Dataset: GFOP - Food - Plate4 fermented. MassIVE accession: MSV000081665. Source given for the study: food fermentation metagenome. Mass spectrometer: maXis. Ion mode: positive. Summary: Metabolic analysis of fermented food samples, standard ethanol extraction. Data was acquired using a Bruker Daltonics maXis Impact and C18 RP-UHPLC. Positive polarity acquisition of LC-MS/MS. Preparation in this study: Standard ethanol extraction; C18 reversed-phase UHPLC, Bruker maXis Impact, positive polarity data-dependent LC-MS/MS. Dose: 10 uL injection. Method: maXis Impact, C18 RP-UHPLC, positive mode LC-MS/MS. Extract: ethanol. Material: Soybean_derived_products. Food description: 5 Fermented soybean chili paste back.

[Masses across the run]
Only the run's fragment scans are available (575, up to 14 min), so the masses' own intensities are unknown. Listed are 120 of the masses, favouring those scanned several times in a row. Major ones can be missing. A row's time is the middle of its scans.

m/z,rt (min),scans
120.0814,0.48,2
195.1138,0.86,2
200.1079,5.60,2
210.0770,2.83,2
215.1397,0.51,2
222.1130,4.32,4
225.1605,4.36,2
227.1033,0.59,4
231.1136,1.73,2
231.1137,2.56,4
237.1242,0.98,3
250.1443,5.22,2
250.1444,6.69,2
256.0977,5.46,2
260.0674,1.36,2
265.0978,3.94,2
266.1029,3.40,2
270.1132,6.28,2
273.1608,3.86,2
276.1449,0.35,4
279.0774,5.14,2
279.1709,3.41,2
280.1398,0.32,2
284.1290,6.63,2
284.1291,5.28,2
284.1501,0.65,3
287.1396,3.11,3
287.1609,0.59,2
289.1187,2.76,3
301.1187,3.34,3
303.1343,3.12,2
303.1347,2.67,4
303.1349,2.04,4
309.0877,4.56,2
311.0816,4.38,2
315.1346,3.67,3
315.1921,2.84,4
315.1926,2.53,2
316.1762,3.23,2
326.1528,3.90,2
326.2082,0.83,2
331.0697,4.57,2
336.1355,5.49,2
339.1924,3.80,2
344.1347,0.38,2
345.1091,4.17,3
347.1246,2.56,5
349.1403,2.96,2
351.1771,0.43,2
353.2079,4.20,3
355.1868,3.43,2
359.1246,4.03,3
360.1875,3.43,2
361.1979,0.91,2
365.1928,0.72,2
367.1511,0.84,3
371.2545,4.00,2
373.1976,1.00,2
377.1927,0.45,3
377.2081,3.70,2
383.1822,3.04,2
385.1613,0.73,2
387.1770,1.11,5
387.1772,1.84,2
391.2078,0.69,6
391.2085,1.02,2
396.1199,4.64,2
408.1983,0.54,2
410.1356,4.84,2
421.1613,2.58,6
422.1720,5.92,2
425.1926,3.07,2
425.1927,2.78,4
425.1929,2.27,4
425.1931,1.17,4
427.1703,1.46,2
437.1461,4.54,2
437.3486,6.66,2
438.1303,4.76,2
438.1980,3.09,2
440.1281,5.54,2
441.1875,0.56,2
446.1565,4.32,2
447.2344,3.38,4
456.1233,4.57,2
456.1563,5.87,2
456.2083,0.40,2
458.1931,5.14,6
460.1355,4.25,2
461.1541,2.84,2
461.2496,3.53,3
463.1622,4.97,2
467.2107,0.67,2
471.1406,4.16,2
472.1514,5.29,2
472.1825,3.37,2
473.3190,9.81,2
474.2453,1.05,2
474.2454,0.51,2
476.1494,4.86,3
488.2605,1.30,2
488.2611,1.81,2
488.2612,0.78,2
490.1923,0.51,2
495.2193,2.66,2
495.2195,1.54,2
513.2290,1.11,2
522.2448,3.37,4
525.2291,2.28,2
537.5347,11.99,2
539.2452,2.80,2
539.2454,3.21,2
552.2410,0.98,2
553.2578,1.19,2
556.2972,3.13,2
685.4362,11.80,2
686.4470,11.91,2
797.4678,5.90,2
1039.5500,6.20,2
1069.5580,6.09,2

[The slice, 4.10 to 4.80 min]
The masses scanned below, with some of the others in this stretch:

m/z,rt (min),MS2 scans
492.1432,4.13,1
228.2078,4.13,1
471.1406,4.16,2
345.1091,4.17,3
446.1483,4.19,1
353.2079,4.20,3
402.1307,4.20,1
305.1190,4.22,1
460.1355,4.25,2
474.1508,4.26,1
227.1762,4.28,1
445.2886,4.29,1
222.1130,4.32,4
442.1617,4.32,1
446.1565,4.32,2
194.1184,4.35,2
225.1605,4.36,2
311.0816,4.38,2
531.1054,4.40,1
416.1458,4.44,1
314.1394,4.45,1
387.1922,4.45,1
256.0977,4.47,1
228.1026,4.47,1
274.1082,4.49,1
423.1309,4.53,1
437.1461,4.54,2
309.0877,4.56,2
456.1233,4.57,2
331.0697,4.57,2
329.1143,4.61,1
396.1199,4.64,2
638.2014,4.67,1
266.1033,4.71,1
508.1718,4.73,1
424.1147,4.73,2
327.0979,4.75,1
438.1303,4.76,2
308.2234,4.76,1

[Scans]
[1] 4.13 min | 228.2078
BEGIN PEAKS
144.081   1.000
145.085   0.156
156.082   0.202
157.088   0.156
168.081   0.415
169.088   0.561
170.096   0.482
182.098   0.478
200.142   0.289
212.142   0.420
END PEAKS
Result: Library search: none. No formula scored well.

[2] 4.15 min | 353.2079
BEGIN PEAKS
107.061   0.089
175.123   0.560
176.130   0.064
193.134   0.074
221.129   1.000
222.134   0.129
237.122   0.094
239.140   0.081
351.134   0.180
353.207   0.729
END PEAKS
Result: C18H29N2O5+; most likely C18H28N2O5 as [M+H]+. No structure assigned. Confidence 0.70.
Annotated peaks:
353.207 C18H29N2O5+ (precursor)
239.140 C12H19N2O3+ (loss of C6H10O2)
221.129 C12H17N2O2+ (loss of C6H12O3)
193.134 C11H17N2O+ (loss of C7H12O4)
175.123 C11H15N2+ (loss of C7H14O5)
107.061 C6H7N2+

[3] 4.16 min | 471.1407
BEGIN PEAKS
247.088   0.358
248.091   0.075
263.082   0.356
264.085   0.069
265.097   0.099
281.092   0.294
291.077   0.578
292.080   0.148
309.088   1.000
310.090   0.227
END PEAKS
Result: C23H23N2O9+; most likely C23H22N2O9 as [M+H]+. No structure assigned. Confidence 0.73.
Annotated peaks:
309.088 C17H13N2O4+ (loss of C6H10O5)
291.077 C17H11N2O3+ (loss of C6H12O6)
281.092 C16H13N2O3+ (loss of C7H10O6)
263.082 C16H11N2O2+
247.088 C16H11N2O+

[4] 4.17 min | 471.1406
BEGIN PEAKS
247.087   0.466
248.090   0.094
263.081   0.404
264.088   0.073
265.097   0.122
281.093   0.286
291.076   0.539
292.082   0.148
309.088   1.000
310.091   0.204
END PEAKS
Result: C23H23N2O9+; most likely C23H22N2O9 as [M+H]+. No structure assigned. Confidence 0.73.
Annotated peaks:
309.088 C17H13N2O4+ (loss of C6H10O5)
291.076 C17H11N2O3+ (loss of C6H12O6)
281.093 C16H13N2O3+ (loss of C7H10O6)
265.097 C16H13N2O2+
264.088 C13H14NO5+
247.087 C16H11N2O+

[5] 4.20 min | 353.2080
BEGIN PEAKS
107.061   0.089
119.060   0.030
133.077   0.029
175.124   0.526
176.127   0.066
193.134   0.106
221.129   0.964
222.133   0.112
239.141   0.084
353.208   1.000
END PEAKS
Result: C18H29N2O5+; most likely C18H28N2O5 as [M+H]+. No structure assigned. Confidence 0.72.
Annotated peaks:
353.208 C18H29N2O5+ (precursor)
239.141 C12H19N2O3+ (loss of C6H10O2)
221.129 C12H17N2O2+ (loss of C6H12O3)
193.134 C11H17N2O+ (loss of C7H12O4)
175.124 C11H15N2+ (loss of C7H14O5)
107.061 C6H7N2+

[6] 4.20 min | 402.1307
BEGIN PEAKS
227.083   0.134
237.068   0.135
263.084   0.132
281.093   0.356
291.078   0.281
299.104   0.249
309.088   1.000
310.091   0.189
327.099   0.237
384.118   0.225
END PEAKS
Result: C19H20N3O7+; most likely C19H19N3O7 as [M+H]+. No structure assigned. Confidence 0.93.
Annotated peaks:
327.099 C17H15N2O5+ (loss of C2H5NO2)
309.088 C17H13N2O4+ (loss of C2H7NO3)
299.104 C16H15N2O4+ (loss of C3H5NO3)
291.078 C17H11N2O3+
281.093 C16H13N2O3+ (loss of C3H7NO4)
227.083 C13H11N2O2+ (loss of C6H9NO5)

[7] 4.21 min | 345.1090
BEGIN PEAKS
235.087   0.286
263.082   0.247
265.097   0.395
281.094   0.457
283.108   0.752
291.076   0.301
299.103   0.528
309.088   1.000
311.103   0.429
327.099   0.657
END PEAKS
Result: C17H17N2O6+; most likely C17H16N2O6 as [M+H]+. No structure assigned. Confidence 0.84.
Annotated peaks:
327.099 C17H15N2O5+ (loss of H2O)
309.088 C17H13N2O4+ (loss of 2 H2O)
299.103 C16H15N2O4+ (loss of CH2O2)
291.076 C17H11N2O3+ (loss of 3 H2O)
283.108 C16H15N2O3+ (loss of CH2O3)
281.094 C16H13N2O3+ (loss of CH2O2 + H2O)
265.097 C16H13N2O2+ (loss of CH4O4)
263.082 C16H11N2O2+
235.087 C15H11N2O+ (loss of C2H6O5)

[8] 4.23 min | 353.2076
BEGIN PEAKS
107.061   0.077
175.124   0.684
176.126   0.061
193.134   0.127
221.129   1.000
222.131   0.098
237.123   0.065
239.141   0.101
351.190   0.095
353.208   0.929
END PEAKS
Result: C18H29N2O5+; most likely C18H28N2O5 as [M+H]+. No structure assigned. Confidence 0.72.
Annotated peaks:
353.208 C18H29N2O5+ (precursor)
239.141 C12H19N2O3+ (loss of C6H10O2)
221.129 C12H17N2O2+ (loss of C6H12O3)
193.134 C11H17N2O+ (loss of C7H12O4)
175.124 C11H15N2+ (loss of C7H14O5)
107.061 C6H7N2+

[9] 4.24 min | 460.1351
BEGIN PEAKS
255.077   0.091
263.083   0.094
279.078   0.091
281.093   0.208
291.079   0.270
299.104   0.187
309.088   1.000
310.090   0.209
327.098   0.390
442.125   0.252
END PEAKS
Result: C21H22N3O9+; most likely C21H21N3O9 as [M+H]+. No structure assigned. Confidence 0.92.
Annotated peaks:
442.125 C21H20N3O8+ (loss of H2O)
327.098 C17H15N2O5+ (loss of C4H7NO4)
309.088 C17H13N2O4+ (loss of C4H9NO5)
299.104 C16H15N2O4+ (loss of C5H7NO5)
291.079 C17H11N2O3+ (loss of C4H11NO6)
281.093 C16H13N2O3+ (loss of C5H9NO6)
279.078 C16H11N2O3+ (loss of C5H11NO6)
263.083 C16H11N2O2+ (loss of C5H11NO7)
255.077 C14H11N2O3+

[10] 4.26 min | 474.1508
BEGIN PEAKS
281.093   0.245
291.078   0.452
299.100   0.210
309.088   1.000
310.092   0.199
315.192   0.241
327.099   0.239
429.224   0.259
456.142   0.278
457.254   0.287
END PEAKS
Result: C22H24N3O9+; most likely C22H23N3O9 as [M+H]+. No structure assigned. Confidence 0.91. Likely class: Carboxylic acids and derivatives.
Structure candidates for C22H23N3O9 [M+H]+, most likely first:
O=C(O)CCC(NC(=O)c1cc2c([nH]c3ccccc32)c(C(=O)CC(O)C(O)CO)n1)C(=O)O (in silico), p=0.11
something else, p=0.89
Annotated peaks:
456.142 C22H22N3O8+ (loss of H2O)
327.099 C17H15N2O5+ (loss of C5H9NO4)
309.088 C17H13N2O4+ (loss of C5H11NO5)
299.100 C13H17NO7+•
291.078 C17H11N2O3+ (loss of C5H13NO6)
281.093 C16H13N2O3+ (loss of C6H11NO6)

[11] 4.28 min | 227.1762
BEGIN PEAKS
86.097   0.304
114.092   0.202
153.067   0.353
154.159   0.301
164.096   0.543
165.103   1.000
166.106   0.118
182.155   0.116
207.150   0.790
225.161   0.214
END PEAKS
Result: Tentative composition C12H23N2O2+.

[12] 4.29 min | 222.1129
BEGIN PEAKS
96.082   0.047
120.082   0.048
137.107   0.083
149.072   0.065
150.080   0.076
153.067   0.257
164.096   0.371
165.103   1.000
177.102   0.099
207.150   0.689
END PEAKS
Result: Composition C12H16NO3+; not identified further. This scan alone may not settle the call. Much of the strong signal is not assigned to this ion.

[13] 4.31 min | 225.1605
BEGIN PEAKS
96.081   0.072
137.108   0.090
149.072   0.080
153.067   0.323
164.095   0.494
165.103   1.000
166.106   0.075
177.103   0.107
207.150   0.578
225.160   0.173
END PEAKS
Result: C12H21N2O2+; most likely C12H20N2O2 as [M+H]+. No structure assigned. Confidence 0.97. Likely class: Diazines.
Structure candidates for C12H20N2O2 [M+H]+, most likely first:
6-(2-hydroxybutan-2-yl)-3-(2-methylpropyl)-1H-pyrazin-2-one, CCC(C)(O)c1cnc(CC(C)C)c(=O)[nH]1, p=0.24
Neoaspergillic acid, CC(C)Cc1ncc(CC(C)C)[n+]([O-])c1O, p=0.05
Aspergillic acid, CCC(C)c1cnc(CC(C)C)c(=O)n1O, p=0.04
something else, p=0.67
Annotated peaks:
225.160 C12H21N2O2+ (precursor)
207.150 C12H19N2O+ (loss of H2O)
177.103 C10H13N2O+
165.103 C9H13N2O+ (loss of C3H8O)
164.095 C9H12N2O+•
153.067 C7H9N2O2+ (loss of C5H12)
137.108 C8H13N2+ (loss of C4H8O2)
96.081 C6H10N+ (loss of C6H11NO2)

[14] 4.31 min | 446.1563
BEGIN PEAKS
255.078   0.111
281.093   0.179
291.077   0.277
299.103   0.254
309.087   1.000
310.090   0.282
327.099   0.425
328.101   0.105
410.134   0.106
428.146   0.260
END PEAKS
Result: C21H24N3O8+; most likely C21H23N3O8 as [M+H]+. No structure assigned. Confidence 0.97. Likely class: Harmala alkaloids.
Structure candidates for C21H23N3O8 [M+H]+, most likely first:
CC(O)C(NC(=O)c1cc2c([nH]c3ccccc32)c(C(=O)CC(O)C(O)CO)n1)C(=O)O (in silico), p=0.12
something else, p=0.88
Annotated peaks:
428.146 C21H22N3O7+ (loss of H2O)
327.099 C17H15N2O5+ (loss of C4H9NO3)
309.087 C17H13N2O4+ (loss of C4H11NO4)
299.103 C16H15N2O4+ (loss of C5H9NO4)
281.093 C16H13N2O3+ (loss of C5H11NO5)
255.078 C14H11N2O3+ (loss of C7H13NO5)

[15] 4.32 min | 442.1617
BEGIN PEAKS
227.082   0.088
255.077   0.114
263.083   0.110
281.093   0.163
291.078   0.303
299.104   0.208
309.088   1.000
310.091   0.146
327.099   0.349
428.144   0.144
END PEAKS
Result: C22H24N3O7+; most likely C22H23N3O7 as [M+H]+. No structure assigned. Confidence 0.99. Likely class: Harmala alkaloids.
Structure candidates for C22H23N3O7 [M+H]+, most likely first:
O=C(CC(O)C(O)CO)c1nc(C(=O)N2CCCC2C(=O)O)cc2c1[nH]c1ccccc12 (in silico), p=0.17
something else, p=0.83
Annotated peaks:
327.099 C17H15N2O5+ (loss of C5H9NO2)
309.088 C17H13N2O4+ (loss of C5H11NO3)
299.104 C16H15N2O4+ (loss of C6H9NO3)
291.078 C17H11N2O3+ (loss of C5H13NO4)
281.093 C16H13N2O3+ (loss of C6H11NO4)
263.083 C16H11N2O2+ (loss of C6H13NO5)
255.077 C14H11N2O3+ (loss of C8H13NO4)
227.082 C13H11N2O2+

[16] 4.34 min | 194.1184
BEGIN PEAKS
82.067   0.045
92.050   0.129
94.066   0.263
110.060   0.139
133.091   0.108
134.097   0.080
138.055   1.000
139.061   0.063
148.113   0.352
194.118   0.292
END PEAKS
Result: Composition C11H16NO2+; not identified further. Confidence 1.00.
Annotated peaks:
194.118 C11H16NO2+ (precursor)
148.113 C10H14N+ (loss of CH2O2)
138.055 C7H8NO2+ (loss of C4H8)
134.097 C9H12N+ (loss of C2H4O2)
110.060 C6H8NO+ (loss of C5H8O)
94.066 C6H8N+ (loss of C5H8O2)
92.050 C6H6N+ (loss of C5H10O2)

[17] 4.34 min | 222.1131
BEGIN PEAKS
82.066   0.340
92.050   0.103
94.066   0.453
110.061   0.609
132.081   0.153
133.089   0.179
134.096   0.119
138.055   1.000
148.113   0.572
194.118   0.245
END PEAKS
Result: C12H16NO3+; most likely C12H15NO3 as [M+H]+. No structure assigned. Confidence 0.95.
Annotated peaks:
194.118 C11H16NO2+ (loss of CO)
148.113 C10H14N+ (loss of C2H2O3)
138.055 C7H8NO2+ (loss of C5H8O)
133.089 C9H11N+•
132.081 C9H10N+ (loss of C3H6O3)
110.061 C6H8NO+ (loss of C6H8O2)
94.066 C6H8N+ (loss of C6H8O3)
92.050 C6H6N+ (loss of C6H10O3)
82.066 C5H8N+ (loss of C7H8O3)

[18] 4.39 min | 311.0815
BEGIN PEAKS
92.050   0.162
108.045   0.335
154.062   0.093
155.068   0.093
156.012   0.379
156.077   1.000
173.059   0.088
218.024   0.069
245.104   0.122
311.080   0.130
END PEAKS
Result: Likely Sulfadimethoxine, COc1cc(NS(=O)(=O)c2ccc(N)cc2)nc(OC)n1 (C12H14N4O4S, [M+H]+). Confidence 0.79. Likely class: Benzene and substituted derivatives.
Structure candidates for C12H14N4O4S [M+H]+, most likely first:
Sulfadimethoxine, COc1cc(NS(=O)(=O)c2ccc(N)cc2)nc(OC)n1, p=0.79
sulphamoprine, COc1cc(OC)nc(NS(=O)(=O)c2ccc(N)cc2)n1, p=0.09
Sulfadoxine, COc1ncnc(NS(=O)(=O)c2ccc(N)cc2)c1OC, p=0.05
something else, p=0.07
Annotated peaks:
311.080 C12H15N4O4S+ (precursor)
245.104 C12H13N4O2+ (loss of H2O2S)
218.024 C6H8N3O4S+ from *S(=O)(=O)Nc1cc(OC)nc(OC)n1
156.077 C6H10N3O2+ from *Nc1cc(OC)nc(OC)n1
156.012 C6H6NO2S+ from *S(=O)(=O)c1ccc(N)cc1
154.062 C6H8N3O2+ from *Nc1cc(OC)nc(OC)n1
108.045 C6H6NO+
92.050 C6H6N+ from *c1ccc(N)cc1

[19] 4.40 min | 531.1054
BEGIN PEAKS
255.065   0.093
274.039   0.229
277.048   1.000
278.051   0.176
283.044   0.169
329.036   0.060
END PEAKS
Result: Composition C30H20NaO8+; not identified further. Confidence 0.99.
Annotated peaks:
277.048 C15H10NaO4+

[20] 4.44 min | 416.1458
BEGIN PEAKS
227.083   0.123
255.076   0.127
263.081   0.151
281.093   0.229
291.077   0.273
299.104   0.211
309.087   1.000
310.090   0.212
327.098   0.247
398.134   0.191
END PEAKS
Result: C20H22N3O7+; most likely C20H21N3O7 as [M+H]+. No structure assigned. Confidence 0.78.
Annotated peaks:
327.098 C17H15N2O5+ (loss of C3H7NO2)
309.087 C17H13N2O4+ (loss of C3H9NO3)
299.104 C16H15N2O4+ (loss of C4H7NO3)
291.077 C17H11N2O3+
281.093 C16H13N2O3+ (loss of C4H9NO4)
227.083 C13H11N2O2+ (loss of C7H11NO5)

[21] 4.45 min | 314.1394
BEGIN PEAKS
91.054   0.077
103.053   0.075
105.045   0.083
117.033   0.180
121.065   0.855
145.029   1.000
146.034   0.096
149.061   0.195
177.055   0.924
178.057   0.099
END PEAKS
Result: [M+H]+, C18H19NO4, c1cc(O)ccc1CCNC(=O)C=Cc1ccc(O)c(OC)c1, feruloyltyramine [level 2] Regioisomers cannot be ruled out by MS2.
Annotated peaks:
177.055 C10H9O3+ feruloyl acylium
145.029 C9H5O2+ (loss of C9H15NO2)
121.065 C8H9O+ from *CCc1ccc(O)cc1
117.033 C8H5O+ (loss of C10H15NO3)
91.054 C7H7+ benzyl/tropylium

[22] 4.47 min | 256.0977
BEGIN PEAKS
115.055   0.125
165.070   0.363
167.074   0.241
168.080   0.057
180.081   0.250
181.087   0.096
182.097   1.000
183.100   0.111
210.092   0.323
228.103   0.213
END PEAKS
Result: C15H14NO3+; most likely C15H13NO3 as [M+H]+. No structure assigned. Confidence 0.98.
Structure candidates for C15H13NO3 [M+H]+, most likely first:
O=Cc1ccc2n1C(Cc1ccccc1)C(=O)OC2, p=0.41
O=C(O)Cc1cc2c([nH]1)C(=O)c1ccccc1CC2, p=0.04
something else, p=0.55
Annotated peaks:
228.103 C14H14NO2+ (loss of CO)
210.092 C14H12NO+ (loss of CH2O2)
182.097 C13H12N+ (loss of C2H2O3)
180.081 C13H10N+ (loss of C2H4O3)
167.074 C12H9N+•
165.070 C13H9+ (loss of C2H5NO3)
115.055 C9H7+ (loss of C6H7NO3)

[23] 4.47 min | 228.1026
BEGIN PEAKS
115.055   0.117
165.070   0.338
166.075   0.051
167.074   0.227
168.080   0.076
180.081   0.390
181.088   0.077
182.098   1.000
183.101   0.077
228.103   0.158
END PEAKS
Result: C14H14NO2+; most likely C14H13NO2 as [M+H]+. No structure assigned. Confidence 0.99.
Annotated peaks:
228.103 C14H14NO2+ (precursor)
182.098 C13H12N+ (loss of CH2O2)
180.081 C13H10N+ (loss of CH4O2)
167.074 C12H9N+•
165.070 C13H9+ (loss of CH5NO2)
115.055 C9H7+ (loss of C5H7NO2)

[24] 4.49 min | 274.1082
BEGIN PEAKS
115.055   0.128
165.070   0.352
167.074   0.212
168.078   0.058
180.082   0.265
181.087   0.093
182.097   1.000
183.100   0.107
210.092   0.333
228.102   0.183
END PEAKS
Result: C15H16NO4+; most likely C15H15NO4 as [M+H]+. No structure assigned. Confidence 0.98.
Annotated peaks:
228.102 C14H14NO2+ (loss of CH2O2)
210.092 C14H12NO+ (loss of CH2O2 + H2O)
182.097 C13H12N+ (loss of C2H4O4)
180.082 C13H10N+ (loss of C2H6O4)
167.074 C12H9N+•
165.070 C13H9+ (loss of C2H7NO4)
115.055 C9H7+ (loss of C6H9NO4)

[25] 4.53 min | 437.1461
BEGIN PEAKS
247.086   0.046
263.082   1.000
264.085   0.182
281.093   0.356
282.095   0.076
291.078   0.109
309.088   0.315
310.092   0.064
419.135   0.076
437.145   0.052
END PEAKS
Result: C22H21N4O6+; most likely C22H20N4O6 as [M+H]+. No structure assigned. Confidence 0.98.
Structure candidates for C22H20N4O6 [M+H]+, most likely first:
NC(=O)CCC(NC(=O)c1cc2c([nH]c3ccccc32)c(-c2ccc(CO)o2)n1)C(=O)O (in silico), p=0.22
something else, p=0.78
Annotated peaks:
437.145 C22H21N4O6+ (precursor)
419.135 C22H19N4O5+ (loss of H2O)
309.088 C17H13N2O4+ (loss of C5H8N2O2)
291.078 C17H11N2O3+ (loss of C5H10N2O3)
281.093 C16H13N2O3+ (loss of C6H8N2O3)
263.082 C16H11N2O2+ (loss of C6H10N2O4)

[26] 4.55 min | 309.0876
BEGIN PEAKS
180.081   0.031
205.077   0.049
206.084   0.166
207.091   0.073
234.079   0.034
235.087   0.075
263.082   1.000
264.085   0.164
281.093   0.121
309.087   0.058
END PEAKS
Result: Composition C17H13N2O4+; not identified further. Confidence 1.00. Likely class: Harmala alkaloids.
Annotated peaks:
309.087 C17H13N2O4+ (precursor)
281.093 C16H13N2O3+ (loss of CO)
263.082 C16H11N2O2+ (loss of CH2O2)
235.087 C15H11N2O+ (loss of C2H2O3)
206.084 C14H10N2+•
205.077 C14H9N2+ (loss of C3H4O4)

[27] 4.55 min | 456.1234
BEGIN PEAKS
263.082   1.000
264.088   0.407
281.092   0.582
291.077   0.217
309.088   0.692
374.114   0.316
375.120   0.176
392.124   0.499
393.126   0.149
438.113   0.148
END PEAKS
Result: Tentative composition C22H22N3O6S+. Confidence 0.56.
Annotated peaks:
438.113 C22H20N3O5S+ (loss of H2O)
392.124 C21H18N3O5+ (loss of CH4OS)
374.114 C21H16N3O4+
309.088 C17H13N2O4+ (loss of C5H9NO2S)
291.077 C17H11N2O3+ (loss of C5H11NO3S)
281.092 C16H13N2O3+ (loss of C6H9NO3S)
263.082 C16H11N2O2+ (loss of C6H11NO4S)

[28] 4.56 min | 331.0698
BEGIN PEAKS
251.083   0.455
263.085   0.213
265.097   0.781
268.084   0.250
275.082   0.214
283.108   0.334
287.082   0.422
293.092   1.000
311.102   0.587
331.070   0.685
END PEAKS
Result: Composition C17H12N2NaO4+; not identified further. Another ion of the same compound would help confirm this. Much of the strong signal is not assigned to this ion.

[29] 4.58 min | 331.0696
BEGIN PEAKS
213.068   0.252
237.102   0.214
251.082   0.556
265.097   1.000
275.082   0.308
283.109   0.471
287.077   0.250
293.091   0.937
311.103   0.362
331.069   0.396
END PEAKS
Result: Composition C17H12N2NaO4+; not identified further. Another ion of the same compound would help confirm this. Much of the strong signal is not assigned to this ion.

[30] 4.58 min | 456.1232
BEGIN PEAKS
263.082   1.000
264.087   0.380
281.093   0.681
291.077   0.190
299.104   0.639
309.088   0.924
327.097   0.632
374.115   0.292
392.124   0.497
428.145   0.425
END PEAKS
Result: Tentative composition C22H22N3O6S+. Confidence 0.56.
Annotated peaks:
374.115 C21H16N3O4+
327.097 C21H15N2S+
309.088 C17H13N2O4+ (loss of C5H9NO2S)
299.104 C16H15N2O4+ (loss of C6H7NO2S)
291.077 C17H11N2O3+ (loss of C5H11NO3S)
281.093 C16H13N2O3+ (loss of C6H9NO3S)
263.082 C16H11N2O2+ (loss of C6H11NO4S)

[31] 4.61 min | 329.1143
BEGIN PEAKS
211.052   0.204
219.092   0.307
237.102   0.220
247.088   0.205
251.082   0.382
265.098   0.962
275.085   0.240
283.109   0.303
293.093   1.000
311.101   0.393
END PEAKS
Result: C17H17N2O5+; most likely C17H16N2O5 as [M+H]+. No structure assigned. Confidence 0.99. Likely class: Harmala alkaloids.
Structure candidates for C17H16N2O5 [M+H]+, most likely first:
O=C(O)c1cc2c([nH]c3ccccc32)c(C(=O)CCC(O)CO)n1 (in silico), p=0.17
something else, p=0.83
Annotated peaks:
293.093 C17H13N2O3+ (loss of 2 H2O)
283.109 C16H15N2O3+ (loss of CH2O2)
265.098 C16H13N2O2+ (loss of CH2O2 + H2O)
251.082 C15H11N2O2+ (loss of C2H6O3)
247.088 C16H11N2O+
219.092 C15H11N2+ (loss of C2H6O5)
211.052 C12H7N2O2+ (loss of C5H10O3)

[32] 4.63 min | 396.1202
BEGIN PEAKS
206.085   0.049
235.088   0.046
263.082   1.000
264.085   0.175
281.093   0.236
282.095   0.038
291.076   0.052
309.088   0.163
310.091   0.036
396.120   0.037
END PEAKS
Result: C20H18N3O6+; most likely C20H17N3O6 as [M+H]+. No structure assigned. Confidence 0.91.
Structure candidates for C20H17N3O6 [M+H]+, most likely first:
O=C(NC(CO)C(=O)O)c1cc2c([nH]c3ccccc32)c(-c2ccc(CO)o2)n1 (in silico), p=0.20
something else, p=0.80
Annotated peaks:
396.120 C20H18N3O6+ (precursor)
309.088 C17H13N2O4+ (loss of C3H5NO2)
281.093 C16H13N2O3+ (loss of C4H5NO3)
263.082 C16H11N2O2+ (loss of C4H7NO4)
235.088 C15H11N2O+ (loss of C5H7NO5)

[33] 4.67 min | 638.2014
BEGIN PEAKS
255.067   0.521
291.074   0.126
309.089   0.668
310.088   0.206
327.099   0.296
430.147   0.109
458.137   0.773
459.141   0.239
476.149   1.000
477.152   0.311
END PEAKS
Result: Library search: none. No formula scored well. Neutral losses: C6H10O5 to 476.149, C6H12O6 to 458.137.

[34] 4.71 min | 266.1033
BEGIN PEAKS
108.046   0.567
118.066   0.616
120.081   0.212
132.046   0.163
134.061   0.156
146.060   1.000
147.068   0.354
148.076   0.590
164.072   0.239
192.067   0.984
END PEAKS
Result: C13H16NO5+; most likely C13H15NO5 as [M+H]+. No structure assigned. Confidence 0.91.
Annotated peaks:
192.067 C10H10NO3+ (loss of C3H6O2)
164.072 C9H10NO2+ (loss of C4H6O3)
148.076 C9H10NO+ (loss of C4H6O4)
147.068 C9H9NO+•
146.060 C9H8NO+ (loss of C4H8O4)
134.061 C8H8NO+ (loss of C5H8O4)
120.081 C8H10N+ (loss of C5H6O5)
118.066 C8H8N+ (loss of C5H8O5)

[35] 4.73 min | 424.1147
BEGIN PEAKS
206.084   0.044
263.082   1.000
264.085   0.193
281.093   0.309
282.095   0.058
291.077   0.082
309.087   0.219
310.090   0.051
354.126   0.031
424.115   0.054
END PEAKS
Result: C21H18N3O7+; most likely C21H17N3O7 as [M+H]+. No structure assigned. Confidence 0.85.
Structure candidates for C21H17N3O7 [M+H]+, most likely first:
O=C(O)CC(NC(=O)c1cc2c([nH]c3ccccc32)c(-c2ccc(CO)o2)n1)C(=O)O (in silico), p=0.17
something else, p=0.83
Annotated peaks:
424.115 C21H18N3O7+ (precursor)
309.087 C17H13N2O4+ (loss of C4H5NO3)
291.077 C17H11N2O3+ (loss of C4H7NO4)
281.093 C16H13N2O3+ (loss of C5H5NO4)
263.082 C16H11N2O2+ (loss of C5H7NO5)

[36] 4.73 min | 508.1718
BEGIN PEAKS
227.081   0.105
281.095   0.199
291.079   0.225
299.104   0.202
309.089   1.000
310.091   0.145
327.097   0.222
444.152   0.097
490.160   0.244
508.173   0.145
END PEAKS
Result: C26H26N3O8+; most likely C26H25N3O8 as [M+H]+. No structure assigned. Confidence 0.96.
Annotated peaks:
508.173 C26H26N3O8+ (precursor)
327.097 C14H17NO8+•
309.089 C17H13N2O4+ (loss of C9H13NO4)
299.104 C16H15N2O4+
281.095 C19H11N3+•

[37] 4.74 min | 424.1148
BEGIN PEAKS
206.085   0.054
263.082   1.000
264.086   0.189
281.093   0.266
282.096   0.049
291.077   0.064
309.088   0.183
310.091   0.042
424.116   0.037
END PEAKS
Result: C21H18N3O7+; most likely C21H17N3O7 as [M+H]+. No structure assigned. Confidence 0.85.
Structure candidates for C21H17N3O7 [M+H]+, most likely first:
O=C(O)CC(NC(=O)c1cc2c([nH]c3ccccc32)c(-c2ccc(CO)o2)n1)C(=O)O (in silico), p=0.17
something else, p=0.83
Annotated peaks:
424.116 C21H18N3O7+ (precursor)
309.088 C17H13N2O4+ (loss of C4H5NO3)
291.077 C17H11N2O3+ (loss of C4H7NO4)
281.093 C16H13N2O3+ (loss of C5H5NO4)
263.082 C16H11N2O2+ (loss of C5H7NO5)

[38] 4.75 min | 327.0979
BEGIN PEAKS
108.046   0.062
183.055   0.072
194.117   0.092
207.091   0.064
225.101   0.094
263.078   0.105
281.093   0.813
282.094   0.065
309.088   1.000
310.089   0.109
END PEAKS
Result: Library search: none. No formula scored well. Neutral losses: H2O to 309.088, CH2O2 to 281.093.

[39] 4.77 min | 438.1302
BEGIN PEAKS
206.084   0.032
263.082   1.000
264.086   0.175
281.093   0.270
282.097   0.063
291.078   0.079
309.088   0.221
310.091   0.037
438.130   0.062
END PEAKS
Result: C22H20N3O7+; most likely C22H19N3O7 as [M+H]+. No structure assigned. Confidence 0.95.
Structure candidates for C22H19N3O7 [M+H]+, most likely first:
O=C(O)CCC(NC(=O)c1cc2c([nH]c3ccccc32)c(-c2ccc(CO)o2)n1)C(=O)O (in silico), p=0.21
something else, p=0.79
Annotated peaks:
438.130 C22H20N3O7+ (precursor)
309.088 C17H13N2O4+ (loss of C5H7NO3)
291.078 C17H11N2O3+ (loss of C5H9NO4)
281.093 C16H13N2O3+ (loss of C6H7NO4)
263.082 C16H11N2O2+ (loss of C6H9NO5)

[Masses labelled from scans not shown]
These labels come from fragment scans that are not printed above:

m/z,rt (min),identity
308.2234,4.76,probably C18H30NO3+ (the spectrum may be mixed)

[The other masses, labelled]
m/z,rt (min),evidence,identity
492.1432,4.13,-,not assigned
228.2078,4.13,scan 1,not assigned
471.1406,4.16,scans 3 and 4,probably C23H22N2O9 [M+H]+
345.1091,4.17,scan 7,probably C17H16N2O6 [M+H]+
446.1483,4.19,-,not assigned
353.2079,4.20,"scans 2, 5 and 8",probably C18H28N2O5 [M+H]+
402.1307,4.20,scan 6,probably C19H19N3O7 [M+H]+
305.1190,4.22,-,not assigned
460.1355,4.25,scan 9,probably C21H21N3O9 [M+H]+
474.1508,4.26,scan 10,probably C22H23N3O9 [M+H]+
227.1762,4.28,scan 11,tentatively C12H23N2O2+
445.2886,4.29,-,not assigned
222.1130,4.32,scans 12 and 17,probably C12H15NO3 [M+H]+
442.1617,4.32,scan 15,probably C22H23N3O7 [M+H]+
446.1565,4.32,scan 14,probably C21H23N3O8 [M+H]+
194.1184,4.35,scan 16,C11H16NO2+
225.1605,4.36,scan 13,probably C12H20N2O2 [M+H]+
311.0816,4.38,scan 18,"likely Sulfadimethoxine, C12H14N4O4S [M+H]+, often an added standard"
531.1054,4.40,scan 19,C30H20NaO8+
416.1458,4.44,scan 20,probably C20H21N3O7 [M+H]+
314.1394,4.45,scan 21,"putatively feruloyltyramine, C18H19NO4 [M+H]+"
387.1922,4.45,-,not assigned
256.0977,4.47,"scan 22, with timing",probably [M+H-H2O]+ of the molecule that gives 274.1082 (C15H15NO4)
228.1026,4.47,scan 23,probably C14H13NO2 [M+H]+
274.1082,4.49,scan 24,probably C15H15NO4 [M+H]+
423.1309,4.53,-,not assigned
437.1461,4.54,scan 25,probably C22H20N4O6 [M+H]+
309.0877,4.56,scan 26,C17H13N2O4+
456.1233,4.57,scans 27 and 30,tentatively C22H22N3O6S+
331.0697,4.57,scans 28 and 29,probably C17H12N2NaO4+ (the spectrum may be mixed)
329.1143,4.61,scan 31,probably C17H16N2O5 [M+H]+
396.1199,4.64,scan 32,probably C20H17N3O6 [M+H]+
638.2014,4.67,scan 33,not assigned
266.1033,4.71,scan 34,probably C13H15NO5 [M+H]+
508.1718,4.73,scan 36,probably C26H25N3O8 [M+H]+
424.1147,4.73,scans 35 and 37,probably C21H17N3O7 [M+H]+
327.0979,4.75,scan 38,not assigned
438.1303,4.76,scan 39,probably C22H19N3O7 [M+H]+

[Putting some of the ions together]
- At 4.49 min, 2 masses probably come from one molecule, C15H15NO4: 274.1082 [M+H]+ and 256.0977 [M+H-H2O]+.